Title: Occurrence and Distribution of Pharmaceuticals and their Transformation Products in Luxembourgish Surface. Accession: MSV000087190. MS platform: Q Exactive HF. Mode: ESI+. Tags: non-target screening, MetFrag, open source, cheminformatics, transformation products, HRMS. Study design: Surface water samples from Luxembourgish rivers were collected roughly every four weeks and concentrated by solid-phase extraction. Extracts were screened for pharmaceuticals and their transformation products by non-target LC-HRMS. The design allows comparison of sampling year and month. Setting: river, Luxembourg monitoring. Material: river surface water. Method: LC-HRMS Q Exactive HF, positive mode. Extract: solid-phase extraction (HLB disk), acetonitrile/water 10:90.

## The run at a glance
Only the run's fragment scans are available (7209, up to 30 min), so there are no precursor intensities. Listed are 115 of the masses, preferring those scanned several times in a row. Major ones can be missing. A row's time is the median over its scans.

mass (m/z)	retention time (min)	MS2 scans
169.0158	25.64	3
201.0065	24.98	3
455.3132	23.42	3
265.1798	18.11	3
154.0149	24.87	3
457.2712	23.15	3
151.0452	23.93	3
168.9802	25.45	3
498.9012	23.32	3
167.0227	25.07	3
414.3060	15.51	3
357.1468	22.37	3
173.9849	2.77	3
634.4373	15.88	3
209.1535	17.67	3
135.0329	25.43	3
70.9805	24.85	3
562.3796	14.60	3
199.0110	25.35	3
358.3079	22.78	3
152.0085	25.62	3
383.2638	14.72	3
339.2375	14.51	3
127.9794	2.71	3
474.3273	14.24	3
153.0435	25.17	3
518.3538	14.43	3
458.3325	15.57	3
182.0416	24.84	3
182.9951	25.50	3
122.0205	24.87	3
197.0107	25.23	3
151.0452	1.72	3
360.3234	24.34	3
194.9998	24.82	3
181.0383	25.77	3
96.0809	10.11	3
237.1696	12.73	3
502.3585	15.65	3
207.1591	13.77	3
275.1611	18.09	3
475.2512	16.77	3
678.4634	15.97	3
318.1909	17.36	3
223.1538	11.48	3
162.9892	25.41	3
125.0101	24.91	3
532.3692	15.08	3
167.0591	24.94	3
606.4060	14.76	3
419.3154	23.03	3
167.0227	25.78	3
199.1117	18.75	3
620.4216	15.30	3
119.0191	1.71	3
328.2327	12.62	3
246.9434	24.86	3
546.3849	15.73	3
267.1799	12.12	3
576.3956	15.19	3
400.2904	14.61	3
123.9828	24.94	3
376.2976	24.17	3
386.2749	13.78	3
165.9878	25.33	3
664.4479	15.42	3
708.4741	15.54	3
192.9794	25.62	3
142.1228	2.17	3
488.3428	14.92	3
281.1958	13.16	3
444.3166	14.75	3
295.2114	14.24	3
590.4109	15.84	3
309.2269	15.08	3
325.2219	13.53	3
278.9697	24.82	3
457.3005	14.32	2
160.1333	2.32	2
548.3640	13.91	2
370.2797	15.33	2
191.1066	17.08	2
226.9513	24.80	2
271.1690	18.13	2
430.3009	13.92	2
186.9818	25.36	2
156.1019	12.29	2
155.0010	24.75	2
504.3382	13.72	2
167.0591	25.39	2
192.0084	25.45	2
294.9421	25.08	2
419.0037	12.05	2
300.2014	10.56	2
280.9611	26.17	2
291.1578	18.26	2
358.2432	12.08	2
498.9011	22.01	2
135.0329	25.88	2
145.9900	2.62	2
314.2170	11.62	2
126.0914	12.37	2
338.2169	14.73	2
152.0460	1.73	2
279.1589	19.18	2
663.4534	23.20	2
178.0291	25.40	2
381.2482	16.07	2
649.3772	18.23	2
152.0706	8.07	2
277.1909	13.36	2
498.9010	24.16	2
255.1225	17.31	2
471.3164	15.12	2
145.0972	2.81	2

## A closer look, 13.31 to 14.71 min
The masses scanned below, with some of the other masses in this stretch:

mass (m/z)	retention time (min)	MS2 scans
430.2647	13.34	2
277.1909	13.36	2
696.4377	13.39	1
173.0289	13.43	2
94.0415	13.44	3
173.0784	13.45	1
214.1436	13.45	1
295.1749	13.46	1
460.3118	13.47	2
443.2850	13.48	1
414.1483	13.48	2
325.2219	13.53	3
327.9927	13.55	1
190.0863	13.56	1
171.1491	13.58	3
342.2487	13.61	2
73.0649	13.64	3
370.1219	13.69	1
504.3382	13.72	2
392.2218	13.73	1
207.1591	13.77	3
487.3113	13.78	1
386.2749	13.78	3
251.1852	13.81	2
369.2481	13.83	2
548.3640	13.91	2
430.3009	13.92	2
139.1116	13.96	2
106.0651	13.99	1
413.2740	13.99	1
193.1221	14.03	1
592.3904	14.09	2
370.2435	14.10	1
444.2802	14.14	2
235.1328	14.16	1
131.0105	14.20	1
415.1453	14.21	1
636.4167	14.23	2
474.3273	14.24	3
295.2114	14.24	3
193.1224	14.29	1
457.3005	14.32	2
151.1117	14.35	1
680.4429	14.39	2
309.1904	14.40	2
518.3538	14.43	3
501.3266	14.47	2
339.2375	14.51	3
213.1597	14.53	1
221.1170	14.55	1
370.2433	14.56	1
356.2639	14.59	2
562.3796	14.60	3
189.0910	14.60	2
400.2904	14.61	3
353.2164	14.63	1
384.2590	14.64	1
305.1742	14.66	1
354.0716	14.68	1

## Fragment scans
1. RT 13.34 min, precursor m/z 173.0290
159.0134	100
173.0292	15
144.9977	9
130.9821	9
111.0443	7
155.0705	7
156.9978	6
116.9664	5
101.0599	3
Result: Not annotated.

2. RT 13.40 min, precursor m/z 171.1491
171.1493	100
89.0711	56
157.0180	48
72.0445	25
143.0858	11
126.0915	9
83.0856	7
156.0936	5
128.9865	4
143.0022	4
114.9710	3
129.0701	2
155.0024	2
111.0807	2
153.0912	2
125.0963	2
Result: [M+H]+ of C9H18N2O; best candidate, uncertain: 3-Cyclohexyl-1,1-dimethylurea, CN(C)C(=O)NC1CCCCC1.
Peak formulas, by exact mass: m/z 72.0445 C3H6NO+ (loss of C6H13N); m/z 83.0856 C6H11+ (loss of C3H8N2O); m/z 89.0711 C3H9N2O+ (loss of C6H10); m/z 126.0915 C7H12NO+ (loss of C2H7N); m/z 171.1493 C9H19N2O+ (precursor)
Chance of each structure for C9H18N2O [M+H]+: 3-Cyclohexyl-1,1-dimethylurea, CN(C)C(=O)NC1CCCCC1: 52%; something else: 48%

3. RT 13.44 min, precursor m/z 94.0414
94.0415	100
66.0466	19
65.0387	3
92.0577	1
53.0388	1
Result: Neutral losses: CO to 66.0466. Small ions: 65.0387 C5H5+.

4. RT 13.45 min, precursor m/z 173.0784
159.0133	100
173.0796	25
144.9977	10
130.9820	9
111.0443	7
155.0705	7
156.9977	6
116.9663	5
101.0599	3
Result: Best ion formula, uncertain: C6H14NaO4+. Another ion of the same compound would help confirm this. Much of the strong signal is not assigned to this ion.

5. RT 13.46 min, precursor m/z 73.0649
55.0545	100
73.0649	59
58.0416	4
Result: Likely formula C4H8O ([M+H]+, ion C4H9O+).
Peak formulas, by exact mass: m/z 55.0545 C4H7+ (loss of H2O); m/z 73.0649 C4H9O+ (precursor)
Chance of each structure for C4H8O [M+H]+: Butanone, CCC(C)=O: 47%; 2-methylpropanal, CC(C)C=O: 11%; something else: 42%

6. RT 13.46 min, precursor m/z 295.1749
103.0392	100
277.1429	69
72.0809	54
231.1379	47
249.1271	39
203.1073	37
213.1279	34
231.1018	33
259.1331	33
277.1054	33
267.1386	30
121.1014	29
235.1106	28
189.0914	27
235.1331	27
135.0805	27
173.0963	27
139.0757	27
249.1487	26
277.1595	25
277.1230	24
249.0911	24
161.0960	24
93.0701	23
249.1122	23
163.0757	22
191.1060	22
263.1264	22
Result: Small ions: 103.0392 C4H7O3+, 93.0701 C7H9+, 72.0809 C4H10N+.

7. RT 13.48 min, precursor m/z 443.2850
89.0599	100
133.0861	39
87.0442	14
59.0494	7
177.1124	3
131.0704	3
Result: Likely formula C20H42O10 ([M+H]+, ion C20H43O10+).
Peak formulas, by exact mass: m/z 59.0494 C3H7O+; m/z 87.0442 C4H7O2+; m/z 89.0599 C4H9O2+; m/z 133.0861 C6H13O3+

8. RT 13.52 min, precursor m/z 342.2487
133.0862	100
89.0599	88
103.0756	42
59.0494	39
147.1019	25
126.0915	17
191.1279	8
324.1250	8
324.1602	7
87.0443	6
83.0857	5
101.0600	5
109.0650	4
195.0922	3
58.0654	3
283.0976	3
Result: Likely formula C15H32O7 ([M+NH4]+, ion C15H36NO7+).
Peak formulas, by exact mass: m/z 59.0494 C3H7O+; m/z 83.0857 C6H11+; m/z 87.0443 C4H7O2+; m/z 89.0599 C4H9O2+; m/z 101.0600 C5H9O2+; m/z 103.0756 C5H11O2+; m/z 133.0862 C6H13O3+; m/z 147.1019 C7H15O3+
Chance of each structure for C15H32O7 [M+NH4]+: CC(CO)OCC(C)OCC(C)OCCOCCOCCO (in silico): 6%; CC(O)COC(C)COC(C)COCCOCCOCCO (in silico): 6%; CCOCCOCCOCCOCCOCCOCCOC: 6%; something else: 82%

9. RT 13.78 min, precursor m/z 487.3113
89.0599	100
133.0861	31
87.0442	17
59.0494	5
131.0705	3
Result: The ion is C22H47O11+.
Peak formulas, by exact mass: m/z 59.0494 C3H7O+; m/z 87.0442 C4H7O2+; m/z 89.0599 C4H9O2+; m/z 133.0861 C6H13O3+

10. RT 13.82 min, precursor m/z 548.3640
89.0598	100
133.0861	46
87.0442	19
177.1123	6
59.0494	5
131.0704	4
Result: Likely formula C24H50O12 ([M+NH4]+, ion C24H54NO12+).
Peak formulas, by exact mass: m/z 59.0494 C3H7O+; m/z 87.0442 C4H7O2+; m/z 89.0598 C4H9O2+; m/z 131.0704 C6H11O3+; m/z 133.0861 C6H13O3+; m/z 177.1123 C8H17O4+
Chance of each structure for C24H50O12 [M+NH4]+: CCOCCOCCOCCOCCOCCOCCOCCOCCOCCOCCOCCO (in silico): 13%; something else: 87%

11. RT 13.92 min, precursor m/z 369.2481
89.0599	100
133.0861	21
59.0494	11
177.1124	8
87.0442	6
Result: Likely formula C17H36O8 ([M+H]+, ion C17H37O8+).
Peak formulas, by exact mass: m/z 59.0494 C3H7O+; m/z 87.0442 C4H7O2+; m/z 89.0599 C4H9O2+; m/z 133.0861 C6H13O3+; m/z 177.1124 C8H17O4+

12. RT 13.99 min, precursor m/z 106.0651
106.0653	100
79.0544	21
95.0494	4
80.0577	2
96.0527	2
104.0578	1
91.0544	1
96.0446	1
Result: The ion is C7H8N+.
Peak formulas, by exact mass: m/z 79.0544 C6H7+ (loss of HCN); m/z 106.0653 C7H8N+ (precursor)

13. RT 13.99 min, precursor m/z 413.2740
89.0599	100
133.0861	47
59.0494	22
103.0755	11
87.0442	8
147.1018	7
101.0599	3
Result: Likely formula C19H40O9 ([M+H]+, ion C19H41O9+). Likely class: Organooxygen compounds.
Peak formulas, by exact mass: m/z 59.0494 C3H7O+; m/z 87.0442 C4H7O2+; m/z 89.0599 C4H9O2+; m/z 103.0755 C5H11O2+; m/z 133.0861 C6H13O3+; m/z 147.1018 C7H15O3+

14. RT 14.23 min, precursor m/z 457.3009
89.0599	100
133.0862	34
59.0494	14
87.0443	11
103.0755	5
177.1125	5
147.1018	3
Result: The ion is C21H45O10+.
Peak formulas, by exact mass: m/z 59.0494 C3H7O+; m/z 87.0443 C4H7O2+; m/z 89.0599 C4H9O2+; m/z 103.0755 C5H11O2+; m/z 133.0862 C6H13O3+; m/z 177.1125 C8H17O4+

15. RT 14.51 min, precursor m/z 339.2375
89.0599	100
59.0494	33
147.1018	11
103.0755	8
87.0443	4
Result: Likely formula C16H34O7 ([M+H]+, ion C16H35O7+).
Peak formulas, by exact mass: m/z 59.0494 C3H7O+; m/z 87.0443 C4H7O2+; m/z 89.0599 C4H9O2+; m/z 103.0755 C5H11O2+; m/z 147.1018 C7H15O3+

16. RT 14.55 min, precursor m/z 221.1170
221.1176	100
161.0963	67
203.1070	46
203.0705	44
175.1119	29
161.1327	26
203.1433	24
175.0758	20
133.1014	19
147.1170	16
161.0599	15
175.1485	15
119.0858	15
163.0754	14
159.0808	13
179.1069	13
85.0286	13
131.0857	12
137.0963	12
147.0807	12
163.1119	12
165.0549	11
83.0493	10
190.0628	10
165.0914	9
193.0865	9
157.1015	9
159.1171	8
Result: The ion is C13H17O3+.
Peak formulas, by exact mass: m/z 83.0493 C5H7O+; m/z 85.0286 C4H5O2+; m/z 119.0858 C9H11+; m/z 131.0857 C10H11+ (loss of C3H6O3); m/z 133.1014 C10H13+ (loss of C3H4O3); m/z 137.0963 C9H13O+ (loss of C4H4O2); m/z 147.0807 C10H11O+ (loss of C3H6O2); m/z 147.1170 C11H15+ (loss of C2H2O3); m/z 157.1015 C12H13+ (loss of CH2O2 + H2O); m/z 159.0808 C11H11O+ (loss of C2H6O2); m/z 159.1171 C12H15+ (loss of CH2O3); m/z 161.0599 C10H9O2+ (loss of C3H8O); m/z 161.0963 C11H13O+ (loss of C2H4O2); m/z 163.0754 C10H11O2+ (loss of C3H6O); m/z 163.1119 C11H15O+ (loss of C2H2O2); m/z 165.0549 C9H9O3+ (loss of C4H8); m/z 165.0914 C10H13O2+ (loss of C3H4O); m/z 175.0758 C11H11O2+ (loss of C2H6O); m/z 175.1119 C12H15O+ (loss of CH2O2); m/z 179.1069 C11H15O2+ (loss of C2H2O); m/z 193.0865 C11H13O3+ (loss of C2H4); m/z 203.1070 C13H15O2+ (loss of H2O); m/z 221.1176 C13H17O3+ (precursor)

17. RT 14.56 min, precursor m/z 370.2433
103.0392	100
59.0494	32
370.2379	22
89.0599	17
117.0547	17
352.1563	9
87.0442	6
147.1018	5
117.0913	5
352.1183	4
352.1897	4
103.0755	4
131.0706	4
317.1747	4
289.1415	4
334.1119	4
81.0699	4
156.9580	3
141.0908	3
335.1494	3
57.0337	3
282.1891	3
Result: Likely formula C16H32O8 ([M+NH4]+, ion C16H36NO8+).
Peak formulas, by exact mass: m/z 59.0494 C3H7O+; m/z 87.0442 C4H7O2+; m/z 89.0599 C4H9O2+; m/z 103.0392 C4H7O3+; m/z 103.0755 C5H11O2+; m/z 117.0547 C5H9O3+; m/z 117.0913 C6H13O2+; m/z 131.0706 C6H11O3+; m/z 147.1018 C7H15O3+

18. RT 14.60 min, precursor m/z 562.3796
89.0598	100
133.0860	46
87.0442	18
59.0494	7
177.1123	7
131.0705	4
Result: Likely formula C25H52O12 ([M+NH4]+, ion C25H56NO12+).
Peak formulas, by exact mass: m/z 59.0494 C3H7O+; m/z 87.0442 C4H7O2+; m/z 89.0598 C4H9O2+; m/z 133.0860 C6H13O3+; m/z 177.1123 C8H17O4+
Chance of each structure for C25H52O12 [M+NH4]+: CC(C)OCCOCCOCCOCCOCCOCCOCCOCCOCCOCCOCCO: 6%; CCOCCOCCOCCOCCOCCOCCOCCOCCOCCOCCOCCOC: 5%; CC(COCCOCCOCCOCCOCCO)OCC(C)OCC(C)OCCOCCOCCO (in silico): 4%; something else: 85%

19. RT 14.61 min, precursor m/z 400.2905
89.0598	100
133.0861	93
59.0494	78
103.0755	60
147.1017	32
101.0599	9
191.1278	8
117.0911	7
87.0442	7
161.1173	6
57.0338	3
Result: Likely formula C18H38O8 ([M+NH4]+, ion C18H42NO8+).
Peak formulas, by exact mass: m/z 59.0494 C3H7O+; m/z 87.0442 C4H7O2+; m/z 89.0598 C4H9O2+; m/z 101.0599 C5H9O2+; m/z 103.0755 C5H11O2+; m/z 117.0911 C6H13O2+; m/z 133.0861 C6H13O3+; m/z 147.1017 C7H15O3+; m/z 161.1173 C8H17O3+; m/z 191.1278 C9H19O4+

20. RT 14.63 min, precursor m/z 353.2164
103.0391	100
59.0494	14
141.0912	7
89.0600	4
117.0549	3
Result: Elutes with scan 17, and together they fit one molecule, C16H32O8, as [M+NH4]+ there and [M+H]+ here. That would make the ion C16H33O8+.
Peak formulas, by exact mass: m/z 59.0494 C3H7O+; m/z 89.0600 C4H9O2+; m/z 103.0391 C4H7O3+; m/z 141.0912 C8H13O2+

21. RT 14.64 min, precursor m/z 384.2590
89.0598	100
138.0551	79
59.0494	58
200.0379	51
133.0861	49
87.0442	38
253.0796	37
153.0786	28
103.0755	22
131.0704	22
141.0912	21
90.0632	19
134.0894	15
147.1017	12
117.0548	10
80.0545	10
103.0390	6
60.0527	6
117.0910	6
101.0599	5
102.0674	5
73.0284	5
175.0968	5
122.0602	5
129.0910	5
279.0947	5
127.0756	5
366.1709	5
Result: The ion is C17H38NO8+.
Peak formulas, by exact mass: m/z 59.0494 C3H7O+; m/z 73.0284 C3H5O2+; m/z 87.0442 C4H7O2+; m/z 89.0598 C4H9O2+; m/z 101.0599 C5H9O2+; m/z 103.0390 C4H7O3+; m/z 103.0755 C5H11O2+; m/z 117.0548 C5H9O3+; m/z 117.0910 C6H13O2+; m/z 127.0756 C7H11O2+; m/z 129.0910 C7H13O2+; m/z 131.0704 C6H11O3+; m/z 133.0861 C6H13O3+; m/z 141.0912 C8H13O2+; m/z 147.1017 C7H15O3+; m/z 153.0786 C8H11NO2+•; m/z 175.0968 C8H15O4+

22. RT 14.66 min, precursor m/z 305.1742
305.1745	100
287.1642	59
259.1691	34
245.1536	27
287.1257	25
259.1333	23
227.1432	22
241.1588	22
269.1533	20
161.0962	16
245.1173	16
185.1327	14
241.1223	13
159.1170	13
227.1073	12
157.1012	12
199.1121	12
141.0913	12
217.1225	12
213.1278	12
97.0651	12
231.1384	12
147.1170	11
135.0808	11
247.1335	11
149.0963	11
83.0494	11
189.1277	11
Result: The ion is C18H25O4+.
Peak formulas, by exact mass: m/z 83.0494 C5H7O+; m/z 97.0651 C6H9O+; m/z 135.0808 C9H11O+; m/z 141.0913 C8H13O2+; m/z 147.1170 C11H15+; m/z 149.0963 C10H13O+; m/z 157.1012 C12H13+; m/z 159.1170 C12H15+; m/z 161.0962 C11H13O+; m/z 185.1327 C14H17+; m/z 189.1277 C13H17O+; m/z 199.1121 C14H15O+; m/z 213.1278 C15H17O+ (loss of C3H8O3); m/z 217.1225 C14H17O2+ (loss of C4H8O2); m/z 227.1073 C15H15O2+; m/z 227.1432 C16H19O+ (loss of C2H6O3); m/z 231.1384 C15H19O2+ (loss of C3H6O2); m/z 241.1223 C16H17O2+; m/z 241.1588 C17H21O+ (loss of CH2O2 + H2O); m/z 245.1173 C15H17O3+ (loss of C3H8O); m/z 245.1536 C16H21O2+ (loss of C2H4O2); m/z 247.1335 C15H19O3+ (loss of C3H6O); m/z 259.1333 C16H19O3+ (loss of C2H6O); m/z 259.1691 C17H23O2+ (loss of CH2O2); m/z 269.1533 C18H21O2+ (loss of 2 H2O); m/z 287.1642 C18H23O3+ (loss of H2O); m/z 305.1745 C18H25O4+ (precursor)

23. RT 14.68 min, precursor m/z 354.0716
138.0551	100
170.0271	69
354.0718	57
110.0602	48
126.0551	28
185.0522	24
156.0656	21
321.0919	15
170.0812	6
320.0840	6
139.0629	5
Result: Putatively 4'-O-Demethyl pantoprazole sulfide (C15H13F2N3O3S, [M+H]+): COc1c(CSc2nc3ccc(OC(F)F)cc3[nH]2)[nH]ccc1=O.
Peak formulas, by exact mass: m/z 110.0602 C6H8NO+; m/z 126.0551 C6H8NO2+ (piece *c1[nH]ccc(=O)c1OC); m/z 138.0551 C7H8NO2+ (piece *Cc1[nH]ccc(=O)c1OC); m/z 170.0271 C7H8NO2S+ (piece *SCc1[nH]ccc(=O)c1OC); m/z 320.0840 C15H12F2N3O3+ (loss of H2S); m/z 321.0919 C15H13F2N3O3+•; m/z 354.0718 C15H14F2N3O3S+ (precursor)

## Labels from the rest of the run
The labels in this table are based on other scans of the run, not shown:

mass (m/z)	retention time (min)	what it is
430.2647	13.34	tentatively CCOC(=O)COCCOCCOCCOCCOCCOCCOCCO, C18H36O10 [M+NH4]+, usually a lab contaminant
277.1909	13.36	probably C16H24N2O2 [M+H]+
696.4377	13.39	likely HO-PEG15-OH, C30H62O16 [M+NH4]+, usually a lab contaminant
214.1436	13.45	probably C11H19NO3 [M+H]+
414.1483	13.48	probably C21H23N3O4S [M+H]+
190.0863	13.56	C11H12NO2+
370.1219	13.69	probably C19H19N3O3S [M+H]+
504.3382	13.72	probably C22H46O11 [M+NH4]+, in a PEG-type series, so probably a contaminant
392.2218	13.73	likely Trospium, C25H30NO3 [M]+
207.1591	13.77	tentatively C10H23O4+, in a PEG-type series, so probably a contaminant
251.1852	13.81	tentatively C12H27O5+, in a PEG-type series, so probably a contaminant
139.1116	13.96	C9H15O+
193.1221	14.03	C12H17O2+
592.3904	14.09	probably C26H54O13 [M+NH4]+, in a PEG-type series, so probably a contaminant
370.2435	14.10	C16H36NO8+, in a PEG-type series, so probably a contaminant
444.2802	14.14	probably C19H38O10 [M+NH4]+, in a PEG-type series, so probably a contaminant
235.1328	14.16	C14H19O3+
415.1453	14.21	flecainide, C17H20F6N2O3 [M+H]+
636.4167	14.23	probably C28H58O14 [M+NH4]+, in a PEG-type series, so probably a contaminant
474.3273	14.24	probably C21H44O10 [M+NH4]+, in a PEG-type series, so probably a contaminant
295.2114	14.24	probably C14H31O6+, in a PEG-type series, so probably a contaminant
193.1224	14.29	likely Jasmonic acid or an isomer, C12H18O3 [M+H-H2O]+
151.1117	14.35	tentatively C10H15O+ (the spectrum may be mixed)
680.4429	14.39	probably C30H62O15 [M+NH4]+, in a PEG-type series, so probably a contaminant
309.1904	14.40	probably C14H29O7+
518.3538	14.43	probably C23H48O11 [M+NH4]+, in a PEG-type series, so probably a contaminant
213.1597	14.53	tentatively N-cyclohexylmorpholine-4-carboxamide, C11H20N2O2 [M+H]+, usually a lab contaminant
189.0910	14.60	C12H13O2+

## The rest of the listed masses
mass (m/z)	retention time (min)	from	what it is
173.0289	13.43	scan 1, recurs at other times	unknown (perhaps background, or a peak's tail)
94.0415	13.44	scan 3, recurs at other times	unknown (perhaps background, or a peak's tail)
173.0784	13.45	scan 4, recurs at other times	tentatively C6H14NaO4+ (the spectrum may be mixed) (perhaps background, or a peak's tail)
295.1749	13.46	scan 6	unknown
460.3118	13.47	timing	probably [M+NH4]+ of the molecule that gives 443.2850 (C20H42O10), in a PEG-type series, so probably a contaminant
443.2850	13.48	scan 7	probably C20H42O10 [M+H]+, in a PEG-type series, so probably a contaminant
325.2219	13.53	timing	probably [M+H]+ of the molecule that gives 342.2487 (C15H32O7), in a PEG-type series, so probably a contaminant
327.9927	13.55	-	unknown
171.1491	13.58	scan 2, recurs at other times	tentatively 3-Cyclohexyl-1,1-dimethylurea, C9H18N2O [M+H]+ (perhaps background, or a peak's tail)
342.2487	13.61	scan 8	probably C15H32O7 [M+NH4]+, in a PEG-type series, so probably a contaminant
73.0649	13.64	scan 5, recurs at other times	probably C4H8O [M+H]+ (perhaps background, or a peak's tail)
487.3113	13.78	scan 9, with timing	probably [M+H]+ of the molecule that gives 504.3382 (C22H46O11), in a PEG-type series, so probably a contaminant
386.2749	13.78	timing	probably [M+NH4]+ of the molecule that gives 369.2481 (C17H36O8), in a PEG-type series, so probably a contaminant
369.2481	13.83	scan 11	probably C17H36O8 [M+H]+, in a PEG-type series, so probably a contaminant
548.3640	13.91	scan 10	probably C24H50O12 [M+NH4]+, in a PEG-type series, so probably a contaminant
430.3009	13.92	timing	probably [M+NH4]+ of the molecule that gives 413.2740 (C19H40O9), in a PEG-type series, so probably a contaminant
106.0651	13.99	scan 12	C7H8N+
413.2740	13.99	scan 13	probably C19H40O9 [M+H]+, in a PEG-type series, so probably a contaminant
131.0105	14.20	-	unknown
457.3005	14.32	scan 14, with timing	probably [M+H]+ of the molecule that gives 474.3273 (C21H44O10), in a PEG-type series, so probably a contaminant
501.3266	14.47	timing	probably [M+H]+ of the molecule that gives 518.3538 (C23H48O11), in a PEG-type series, so probably a contaminant
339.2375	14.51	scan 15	probably C16H34O7 [M+H]+, in a PEG-type series, so probably a contaminant
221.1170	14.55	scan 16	C13H17O3+
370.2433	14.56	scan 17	probably C16H32O8 [M+NH4]+, in a PEG-type series, so probably a contaminant
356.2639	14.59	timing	probably [M+NH4]+ of the molecule that gives 339.2375 (C16H34O7), in a PEG-type series, so probably a contaminant
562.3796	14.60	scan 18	probably C25H52O12 [M+NH4]+, in a PEG-type series, so probably a contaminant
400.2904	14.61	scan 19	probably C18H38O8 [M+NH4]+, in a PEG-type series, so probably a contaminant
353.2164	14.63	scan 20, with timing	probably [M+H]+ of the molecule that gives 370.2433 (C16H32O8), in a PEG-type series, so probably a contaminant
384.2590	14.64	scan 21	C17H38NO8+
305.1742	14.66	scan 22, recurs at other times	C18H25O4+ (perhaps background, or a peak's tail)
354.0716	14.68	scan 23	putatively 4'-O-Demethyl pantoprazole sulfide, C15H13F2N3O3S [M+H]+

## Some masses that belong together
- At 13.48 min, 2 masses probably come from one molecule, C20H42O10, in a PEG-type series, so probably a contaminant: 443.2850 [M+H]+ and 460.3118 [M+NH4]+.
- At 13.61 min, 2 masses probably come from one molecule, C15H32O7, in a PEG-type series, so probably a contaminant: 342.2487 [M+NH4]+ and 325.2219 [M+H]+.
- At 13.72 min, 2 masses probably come from one molecule, C22H46O11, in a PEG-type series, so probably a contaminant: 504.3382 [M+NH4]+ and 487.3113 [M+H]+.
- At 13.83 min, 2 masses probably come from one molecule, C17H36O8, in a PEG-type series, so probably a contaminant: 369.2481 [M+H]+ and 386.2749 [M+NH4]+.
- At 13.99 min, 2 masses probably come from one molecule, C19H40O9, in a PEG-type series, so probably a contaminant: 413.2740 [M+H]+ and 430.3009 [M+NH4]+.
- At 14.24 min, 2 masses probably come from one molecule, C21H44O10, in a PEG-type series, so probably a contaminant: 474.3273 [M+NH4]+ and 457.3005 [M+H]+.
- At 14.43 min, 2 masses probably come from one molecule, C23H48O11, in a PEG-type series, so probably a contaminant: 518.3538 [M+NH4]+ and 501.3266 [M+H]+.
- At 14.51 min, 2 masses probably come from one molecule, C16H34O7, in a PEG-type series, so probably a contaminant: 339.2375 [M+H]+ and 356.2639 [M+NH4]+.
- At 14.56 min, 2 masses probably come from one molecule, C16H32O8, in a PEG-type series, so probably a contaminant: 370.2433 [M+NH4]+ and 353.2164 [M+H]+.